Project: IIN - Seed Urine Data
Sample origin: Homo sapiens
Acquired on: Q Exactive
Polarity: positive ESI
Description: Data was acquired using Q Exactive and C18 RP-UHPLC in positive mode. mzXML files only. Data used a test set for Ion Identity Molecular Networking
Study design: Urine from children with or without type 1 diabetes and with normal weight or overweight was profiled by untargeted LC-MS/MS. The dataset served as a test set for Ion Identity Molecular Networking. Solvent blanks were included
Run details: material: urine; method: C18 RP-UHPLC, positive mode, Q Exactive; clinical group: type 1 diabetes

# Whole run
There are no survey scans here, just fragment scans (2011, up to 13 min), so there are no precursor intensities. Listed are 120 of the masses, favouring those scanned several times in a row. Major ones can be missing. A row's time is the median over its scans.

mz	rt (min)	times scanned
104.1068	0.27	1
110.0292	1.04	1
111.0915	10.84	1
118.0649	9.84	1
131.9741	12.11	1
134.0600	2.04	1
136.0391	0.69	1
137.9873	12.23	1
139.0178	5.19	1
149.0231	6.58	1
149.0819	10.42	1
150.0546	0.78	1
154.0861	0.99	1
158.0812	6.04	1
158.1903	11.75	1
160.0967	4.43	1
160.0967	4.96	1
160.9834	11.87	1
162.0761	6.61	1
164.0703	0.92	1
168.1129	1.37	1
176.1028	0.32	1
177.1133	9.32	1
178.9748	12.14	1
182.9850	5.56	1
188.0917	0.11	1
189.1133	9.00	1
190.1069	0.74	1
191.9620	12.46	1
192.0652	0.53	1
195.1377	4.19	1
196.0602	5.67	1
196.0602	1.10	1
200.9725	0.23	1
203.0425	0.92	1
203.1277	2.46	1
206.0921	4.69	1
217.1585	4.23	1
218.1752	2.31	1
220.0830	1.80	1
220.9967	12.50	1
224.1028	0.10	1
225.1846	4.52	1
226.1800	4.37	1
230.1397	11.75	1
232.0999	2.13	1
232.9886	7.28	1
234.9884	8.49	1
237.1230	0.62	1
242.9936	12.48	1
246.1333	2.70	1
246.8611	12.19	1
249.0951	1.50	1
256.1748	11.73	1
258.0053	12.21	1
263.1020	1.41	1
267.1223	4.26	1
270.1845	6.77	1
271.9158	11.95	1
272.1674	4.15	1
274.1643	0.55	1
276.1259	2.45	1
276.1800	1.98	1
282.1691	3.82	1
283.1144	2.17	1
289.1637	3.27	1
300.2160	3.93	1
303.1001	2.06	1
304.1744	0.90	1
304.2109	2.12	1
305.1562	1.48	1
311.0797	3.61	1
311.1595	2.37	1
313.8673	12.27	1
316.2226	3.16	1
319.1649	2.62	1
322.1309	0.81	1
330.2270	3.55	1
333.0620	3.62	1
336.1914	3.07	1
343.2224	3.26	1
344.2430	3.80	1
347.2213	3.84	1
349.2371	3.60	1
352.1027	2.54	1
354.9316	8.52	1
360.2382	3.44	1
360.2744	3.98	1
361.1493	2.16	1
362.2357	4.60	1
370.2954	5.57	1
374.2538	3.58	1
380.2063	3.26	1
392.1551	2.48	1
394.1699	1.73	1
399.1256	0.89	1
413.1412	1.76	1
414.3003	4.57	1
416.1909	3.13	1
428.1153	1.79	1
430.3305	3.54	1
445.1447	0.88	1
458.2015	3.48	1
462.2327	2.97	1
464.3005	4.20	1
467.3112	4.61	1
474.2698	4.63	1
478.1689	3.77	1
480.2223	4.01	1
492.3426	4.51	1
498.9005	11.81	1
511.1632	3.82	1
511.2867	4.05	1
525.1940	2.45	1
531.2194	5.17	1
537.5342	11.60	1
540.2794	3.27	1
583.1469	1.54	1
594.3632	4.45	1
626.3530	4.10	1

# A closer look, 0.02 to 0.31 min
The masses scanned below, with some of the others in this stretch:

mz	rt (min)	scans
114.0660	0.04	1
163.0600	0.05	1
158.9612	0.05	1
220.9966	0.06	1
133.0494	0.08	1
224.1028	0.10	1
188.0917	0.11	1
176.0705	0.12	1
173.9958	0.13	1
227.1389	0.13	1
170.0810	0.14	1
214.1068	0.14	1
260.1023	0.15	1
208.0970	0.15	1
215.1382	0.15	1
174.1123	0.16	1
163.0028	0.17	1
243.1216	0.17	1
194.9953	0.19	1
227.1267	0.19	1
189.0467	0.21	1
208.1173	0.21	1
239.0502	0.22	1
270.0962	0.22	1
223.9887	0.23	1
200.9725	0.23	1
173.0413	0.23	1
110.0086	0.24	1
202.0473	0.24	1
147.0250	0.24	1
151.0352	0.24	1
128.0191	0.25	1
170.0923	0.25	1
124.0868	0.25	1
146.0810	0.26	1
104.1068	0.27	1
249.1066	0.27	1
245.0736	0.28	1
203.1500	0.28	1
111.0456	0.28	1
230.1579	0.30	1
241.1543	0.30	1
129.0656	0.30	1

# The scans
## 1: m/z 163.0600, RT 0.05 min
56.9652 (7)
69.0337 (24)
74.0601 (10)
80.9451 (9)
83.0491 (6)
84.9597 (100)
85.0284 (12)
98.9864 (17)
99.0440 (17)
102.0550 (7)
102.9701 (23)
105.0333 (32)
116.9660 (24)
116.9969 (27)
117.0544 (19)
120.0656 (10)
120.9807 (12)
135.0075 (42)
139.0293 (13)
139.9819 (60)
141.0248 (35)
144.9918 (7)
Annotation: Ion formula C6H11O5+; adduct and structure open. Much of the strong signal is not assigned to this ion.

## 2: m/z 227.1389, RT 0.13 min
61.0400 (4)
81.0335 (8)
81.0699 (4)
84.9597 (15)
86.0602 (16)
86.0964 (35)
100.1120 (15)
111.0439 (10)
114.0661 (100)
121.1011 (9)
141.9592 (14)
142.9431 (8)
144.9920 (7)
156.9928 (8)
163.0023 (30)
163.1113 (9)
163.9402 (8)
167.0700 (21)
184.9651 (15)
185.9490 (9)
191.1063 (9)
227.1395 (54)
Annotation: Tentative composition C11H19N2O3+. This spectrum alone may not be enough to confirm it.

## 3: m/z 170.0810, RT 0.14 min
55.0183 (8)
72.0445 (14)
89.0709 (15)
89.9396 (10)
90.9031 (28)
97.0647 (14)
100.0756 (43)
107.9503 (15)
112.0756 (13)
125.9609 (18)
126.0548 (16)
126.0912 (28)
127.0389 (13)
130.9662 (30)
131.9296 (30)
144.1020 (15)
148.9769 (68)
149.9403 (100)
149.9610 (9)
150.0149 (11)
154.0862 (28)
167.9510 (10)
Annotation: Tentative composition C8H12NO3+. This scan alone may not settle the call. Much of the strong signal is not assigned to this ion.

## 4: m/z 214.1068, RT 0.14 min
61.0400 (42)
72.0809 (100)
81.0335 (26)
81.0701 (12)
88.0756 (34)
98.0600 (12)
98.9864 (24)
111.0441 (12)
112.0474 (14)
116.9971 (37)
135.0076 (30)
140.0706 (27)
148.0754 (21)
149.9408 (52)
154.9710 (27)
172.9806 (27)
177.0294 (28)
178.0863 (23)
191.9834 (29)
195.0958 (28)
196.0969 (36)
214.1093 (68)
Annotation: Neutral losses: H2O to 196.0969, 2 H2O to 178.0863. Small ions: 140.0706 C7H10NO2+, 111.0441 C6H7O2+, 98.0600 C5H8NO+, 88.0756 C4H10NO+, 81.0701 C6H9+, 81.0335 C5H5O+, 72.0809 C4H10N+. No confident formula. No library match.

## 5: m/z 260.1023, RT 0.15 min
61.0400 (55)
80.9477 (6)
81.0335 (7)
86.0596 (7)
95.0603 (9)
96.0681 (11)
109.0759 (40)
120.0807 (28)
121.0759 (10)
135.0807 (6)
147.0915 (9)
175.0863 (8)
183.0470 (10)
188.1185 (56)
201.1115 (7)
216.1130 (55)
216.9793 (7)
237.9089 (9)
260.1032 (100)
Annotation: Formula only (level 4): C13H13N3O3, [M+H]+.
Assigned peaks:
  81.0335: C5H5O+
  86.0596: C4H8NO+
  95.0603: C5H7N2+
  109.0759: C6H9N2+
  120.0807: C8H10N+
  121.0759: C7H9N2+
  135.0807: C9H11O+
  147.0915: C9H11N2+
  175.0863: C10H11N2O+
  188.1185: C11H14N3+
  216.1130: C12H14N3O+
  260.1032: precursor

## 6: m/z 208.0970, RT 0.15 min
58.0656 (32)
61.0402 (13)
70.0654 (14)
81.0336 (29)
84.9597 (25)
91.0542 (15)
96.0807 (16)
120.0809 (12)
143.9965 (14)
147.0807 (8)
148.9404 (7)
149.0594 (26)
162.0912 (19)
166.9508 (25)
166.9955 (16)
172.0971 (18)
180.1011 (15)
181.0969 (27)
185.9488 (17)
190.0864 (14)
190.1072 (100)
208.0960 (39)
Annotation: Tentative composition C11H14NO3+. This spectrum alone may not be enough to confirm it.

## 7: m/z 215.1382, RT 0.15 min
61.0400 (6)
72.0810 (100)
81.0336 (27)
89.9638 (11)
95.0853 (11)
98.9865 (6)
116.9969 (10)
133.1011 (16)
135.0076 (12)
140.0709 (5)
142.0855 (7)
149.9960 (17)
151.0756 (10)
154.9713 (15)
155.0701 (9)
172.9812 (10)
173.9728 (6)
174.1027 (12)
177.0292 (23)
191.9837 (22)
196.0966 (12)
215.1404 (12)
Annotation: Tentative composition C10H19N2O3+. This scan alone may not settle the call.

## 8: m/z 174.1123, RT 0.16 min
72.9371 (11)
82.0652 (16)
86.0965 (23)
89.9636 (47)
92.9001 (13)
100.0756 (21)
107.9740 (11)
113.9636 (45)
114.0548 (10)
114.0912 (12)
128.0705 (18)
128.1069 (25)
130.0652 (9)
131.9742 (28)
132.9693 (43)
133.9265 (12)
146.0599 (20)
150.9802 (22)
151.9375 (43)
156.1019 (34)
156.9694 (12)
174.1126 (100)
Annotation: Ion C8H16NO3+, likely [M+H]+ of C8H15NO3; structure open. Much of the strong signal is not assigned to this ion.

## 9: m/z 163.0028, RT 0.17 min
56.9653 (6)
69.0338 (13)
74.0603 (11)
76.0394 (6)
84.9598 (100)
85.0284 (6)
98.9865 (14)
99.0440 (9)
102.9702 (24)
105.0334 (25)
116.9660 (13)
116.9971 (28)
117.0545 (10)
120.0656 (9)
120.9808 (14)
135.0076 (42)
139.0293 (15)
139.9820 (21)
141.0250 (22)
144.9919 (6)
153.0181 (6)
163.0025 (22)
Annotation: Likely calcium adduct ion: CaC3H6N3ONa+.

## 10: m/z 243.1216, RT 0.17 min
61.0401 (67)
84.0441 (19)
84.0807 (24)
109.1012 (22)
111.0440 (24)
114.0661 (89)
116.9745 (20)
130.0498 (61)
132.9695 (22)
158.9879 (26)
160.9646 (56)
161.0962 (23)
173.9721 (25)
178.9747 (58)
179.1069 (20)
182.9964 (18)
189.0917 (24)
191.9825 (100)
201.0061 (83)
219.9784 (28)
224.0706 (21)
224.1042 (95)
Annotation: Neutral losses: CH2O2 + H2O to 179.1069. Small ions: 114.0661 C4H8N3O+, 111.0440 C6H7O2+, 109.1012 C8H13+, 84.0807 C5H10N+, 84.0441 C4H6NO+. Commonly read as 84.0807 (lysine or pipecolate immonium), 84.0441 (glutamate or glutamine fragment), though other structures fit. No confident formula. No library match.

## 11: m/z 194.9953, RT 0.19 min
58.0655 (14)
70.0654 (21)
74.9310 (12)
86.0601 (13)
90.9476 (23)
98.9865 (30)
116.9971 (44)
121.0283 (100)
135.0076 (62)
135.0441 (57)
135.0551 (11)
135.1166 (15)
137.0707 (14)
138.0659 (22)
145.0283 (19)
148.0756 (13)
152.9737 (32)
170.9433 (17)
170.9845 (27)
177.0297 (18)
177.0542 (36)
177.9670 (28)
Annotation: Likely calcium adduct ion: CaC2H8N4O2Cl+.

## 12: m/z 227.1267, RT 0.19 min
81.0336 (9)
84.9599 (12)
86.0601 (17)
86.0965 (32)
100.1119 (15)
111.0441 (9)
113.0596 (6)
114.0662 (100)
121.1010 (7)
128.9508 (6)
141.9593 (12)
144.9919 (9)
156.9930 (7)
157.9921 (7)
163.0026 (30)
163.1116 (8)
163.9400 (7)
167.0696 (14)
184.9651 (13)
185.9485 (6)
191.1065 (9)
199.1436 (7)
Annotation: Possibly a dimer of the ion at 114.0662. Small ions: 163.1116 C11H15O+, 121.1010 C9H13+, 114.0662 C4H8N3O+, 113.0596 C6H9O2+, 111.0441 C6H7O2+, 86.0965 C5H12N+, 81.0336 C5H5O+. Commonly read as 86.0965 (leucine or isoleucine immonium), though other structures fit. No confident formula. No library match.

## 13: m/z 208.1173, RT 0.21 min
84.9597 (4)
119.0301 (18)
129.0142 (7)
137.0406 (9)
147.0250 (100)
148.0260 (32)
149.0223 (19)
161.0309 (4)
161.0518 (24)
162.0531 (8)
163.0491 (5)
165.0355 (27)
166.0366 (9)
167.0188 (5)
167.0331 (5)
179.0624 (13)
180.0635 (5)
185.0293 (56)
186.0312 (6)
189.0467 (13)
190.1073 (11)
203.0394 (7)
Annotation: Ion formula C8H18NO5+; adduct and structure open. This scan alone may not settle the call. Much of the strong signal is not assigned to this ion.

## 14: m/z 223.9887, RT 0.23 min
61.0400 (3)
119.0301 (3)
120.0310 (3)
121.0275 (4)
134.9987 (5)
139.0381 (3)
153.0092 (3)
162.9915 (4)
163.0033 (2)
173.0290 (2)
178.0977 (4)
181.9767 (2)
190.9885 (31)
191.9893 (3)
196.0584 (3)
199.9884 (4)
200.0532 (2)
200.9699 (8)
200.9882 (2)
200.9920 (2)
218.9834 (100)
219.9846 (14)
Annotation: Likely metal adduct ion.

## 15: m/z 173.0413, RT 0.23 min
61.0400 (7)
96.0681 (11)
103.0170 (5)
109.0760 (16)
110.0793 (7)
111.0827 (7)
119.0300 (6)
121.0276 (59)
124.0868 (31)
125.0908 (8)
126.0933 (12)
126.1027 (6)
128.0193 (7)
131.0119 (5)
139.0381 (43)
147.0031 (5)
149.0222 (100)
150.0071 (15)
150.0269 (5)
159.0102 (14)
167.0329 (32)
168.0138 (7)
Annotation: No confident formula. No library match.

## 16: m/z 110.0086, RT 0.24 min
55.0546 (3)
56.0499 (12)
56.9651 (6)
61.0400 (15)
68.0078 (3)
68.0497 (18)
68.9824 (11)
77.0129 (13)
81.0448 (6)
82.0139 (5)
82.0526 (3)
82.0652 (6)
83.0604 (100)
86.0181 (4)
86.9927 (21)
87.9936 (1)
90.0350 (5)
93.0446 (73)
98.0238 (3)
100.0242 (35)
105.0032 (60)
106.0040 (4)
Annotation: Likely magnesium adduct ion: MgC3H4NO2+.

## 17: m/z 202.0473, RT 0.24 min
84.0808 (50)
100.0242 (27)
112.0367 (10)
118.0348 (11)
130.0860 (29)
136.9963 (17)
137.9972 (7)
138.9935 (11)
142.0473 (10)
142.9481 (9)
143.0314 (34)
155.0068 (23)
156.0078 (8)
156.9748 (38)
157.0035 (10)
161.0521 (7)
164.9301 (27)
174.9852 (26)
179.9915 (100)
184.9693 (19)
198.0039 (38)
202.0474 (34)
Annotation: Ion formula C9H9NNaO3+; adduct and structure open. This ion alone may not settle the call. Much of the strong signal is not assigned to this ion.

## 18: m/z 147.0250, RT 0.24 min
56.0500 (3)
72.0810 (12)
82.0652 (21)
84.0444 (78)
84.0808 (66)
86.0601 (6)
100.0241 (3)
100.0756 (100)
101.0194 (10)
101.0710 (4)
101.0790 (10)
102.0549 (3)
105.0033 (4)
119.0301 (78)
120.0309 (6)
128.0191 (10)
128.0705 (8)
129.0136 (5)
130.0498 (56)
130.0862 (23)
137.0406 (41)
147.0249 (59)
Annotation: Neutral losses: CO to 119.0301, CH2O2 to 101.0194. No confident formula. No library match.

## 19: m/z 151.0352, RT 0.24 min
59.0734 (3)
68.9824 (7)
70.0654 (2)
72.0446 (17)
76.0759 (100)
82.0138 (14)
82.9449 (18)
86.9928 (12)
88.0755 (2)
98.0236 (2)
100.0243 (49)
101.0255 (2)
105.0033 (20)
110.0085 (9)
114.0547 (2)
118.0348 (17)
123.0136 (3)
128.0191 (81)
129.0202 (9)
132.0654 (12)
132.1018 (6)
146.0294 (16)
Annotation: Likely magnesium adduct ion: MgC5H7N2O2+. This scan alone may not settle the call.

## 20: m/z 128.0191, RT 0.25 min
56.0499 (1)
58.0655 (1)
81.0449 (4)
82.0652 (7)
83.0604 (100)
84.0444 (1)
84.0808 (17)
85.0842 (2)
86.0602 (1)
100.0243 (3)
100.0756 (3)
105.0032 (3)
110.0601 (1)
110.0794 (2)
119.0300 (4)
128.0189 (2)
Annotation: No confident formula. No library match.

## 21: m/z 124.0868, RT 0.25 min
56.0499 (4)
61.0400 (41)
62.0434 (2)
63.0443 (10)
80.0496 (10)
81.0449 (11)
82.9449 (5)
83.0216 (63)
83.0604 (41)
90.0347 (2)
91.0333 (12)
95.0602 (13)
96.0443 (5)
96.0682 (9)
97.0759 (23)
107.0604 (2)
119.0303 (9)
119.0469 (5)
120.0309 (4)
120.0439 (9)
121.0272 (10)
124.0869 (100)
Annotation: Ion formula C6H10N3+; adduct and structure open. Possibly formed in the source.

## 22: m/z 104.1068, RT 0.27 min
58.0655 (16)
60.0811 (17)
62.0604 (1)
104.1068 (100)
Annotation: [M]+ of C5H14NO: Choline, C[N+](C)(C)CCO. Class: Organonitrogen compounds.
Chance of each structure for C5H14NO [M]+:
  Choline, C[N+](C)(C)CCO, p=0.97
  not listed, p=0.03
Assigned peaks:
  58.0655: C3H8N+ dimethyliminium
  60.0811: C3H10N+ protonated trimethylamine
  62.0604: C2H8NO+
  104.1068: precursor

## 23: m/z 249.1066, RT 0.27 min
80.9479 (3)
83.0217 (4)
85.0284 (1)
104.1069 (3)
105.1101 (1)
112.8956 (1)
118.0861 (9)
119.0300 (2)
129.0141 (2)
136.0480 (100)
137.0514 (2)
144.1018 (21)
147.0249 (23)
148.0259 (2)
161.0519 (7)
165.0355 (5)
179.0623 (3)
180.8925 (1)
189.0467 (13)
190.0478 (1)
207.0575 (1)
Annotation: Tentative composition C8H14N6NaO2+.
Assigned peaks:
  118.0861: C5H12NO2+
  136.0480: C4H7N3NaO+

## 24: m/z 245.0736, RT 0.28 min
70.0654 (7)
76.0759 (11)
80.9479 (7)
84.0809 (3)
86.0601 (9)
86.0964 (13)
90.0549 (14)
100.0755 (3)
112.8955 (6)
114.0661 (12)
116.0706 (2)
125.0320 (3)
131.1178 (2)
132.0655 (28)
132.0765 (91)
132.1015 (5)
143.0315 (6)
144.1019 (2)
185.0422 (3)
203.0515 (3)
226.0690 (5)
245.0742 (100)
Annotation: Tentative composition C7H14N2NaO6+. This ion alone may not settle the call.

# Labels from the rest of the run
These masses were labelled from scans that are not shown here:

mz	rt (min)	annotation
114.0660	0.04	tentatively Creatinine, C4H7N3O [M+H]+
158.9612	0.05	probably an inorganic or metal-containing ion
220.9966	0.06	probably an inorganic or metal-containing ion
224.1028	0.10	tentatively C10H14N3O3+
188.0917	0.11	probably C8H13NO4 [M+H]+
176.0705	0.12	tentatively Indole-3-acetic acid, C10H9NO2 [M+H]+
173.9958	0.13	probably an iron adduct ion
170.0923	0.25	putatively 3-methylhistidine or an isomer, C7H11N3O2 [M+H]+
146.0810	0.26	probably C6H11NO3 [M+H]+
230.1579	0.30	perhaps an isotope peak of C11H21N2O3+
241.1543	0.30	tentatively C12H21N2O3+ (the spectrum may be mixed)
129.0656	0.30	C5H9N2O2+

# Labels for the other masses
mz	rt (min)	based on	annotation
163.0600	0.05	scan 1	probably C6H11O5+ (the spectrum may be mixed)
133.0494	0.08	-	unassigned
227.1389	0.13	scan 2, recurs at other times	tentatively C11H19N2O3+ (perhaps background, or a peak's tail)
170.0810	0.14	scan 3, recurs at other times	tentatively C8H12NO3+ (the spectrum may be mixed) (perhaps background, or a peak's tail)
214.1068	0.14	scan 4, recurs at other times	unassigned (perhaps background, or a peak's tail)
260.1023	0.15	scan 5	probably C13H13N3O3 [M+H]+
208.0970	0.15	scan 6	tentatively C11H14NO3+
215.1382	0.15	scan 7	tentatively C10H19N2O3+
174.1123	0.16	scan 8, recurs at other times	probably C8H15NO3 [M+H]+ (the spectrum may be mixed) (perhaps background, or a peak's tail)
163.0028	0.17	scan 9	probably a calcium adduct ion
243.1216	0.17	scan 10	unassigned
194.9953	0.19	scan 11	probably a calcium adduct ion
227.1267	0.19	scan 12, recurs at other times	unassigned (perhaps background, or a peak's tail)
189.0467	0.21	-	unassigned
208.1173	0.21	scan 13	probably C8H18NO5+ (the spectrum may be mixed)
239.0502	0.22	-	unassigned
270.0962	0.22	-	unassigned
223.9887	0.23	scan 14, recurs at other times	probably a metal adduct ion (perhaps background, or a peak's tail)
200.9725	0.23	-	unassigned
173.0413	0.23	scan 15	unassigned
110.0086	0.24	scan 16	probably a magnesium adduct ion
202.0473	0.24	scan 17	probably C9H9NNaO3+ (the spectrum may be mixed)
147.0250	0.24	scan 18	unassigned
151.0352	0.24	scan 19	probably a magnesium adduct ion
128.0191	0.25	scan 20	unassigned
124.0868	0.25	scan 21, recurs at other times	probably C6H10N3+ (perhaps background, or a peak's tail)
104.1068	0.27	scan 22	Choline, C5H14NO [M]+
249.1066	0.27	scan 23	tentatively C8H14N6NaO2+
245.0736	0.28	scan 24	tentatively C7H14N2NaO6+
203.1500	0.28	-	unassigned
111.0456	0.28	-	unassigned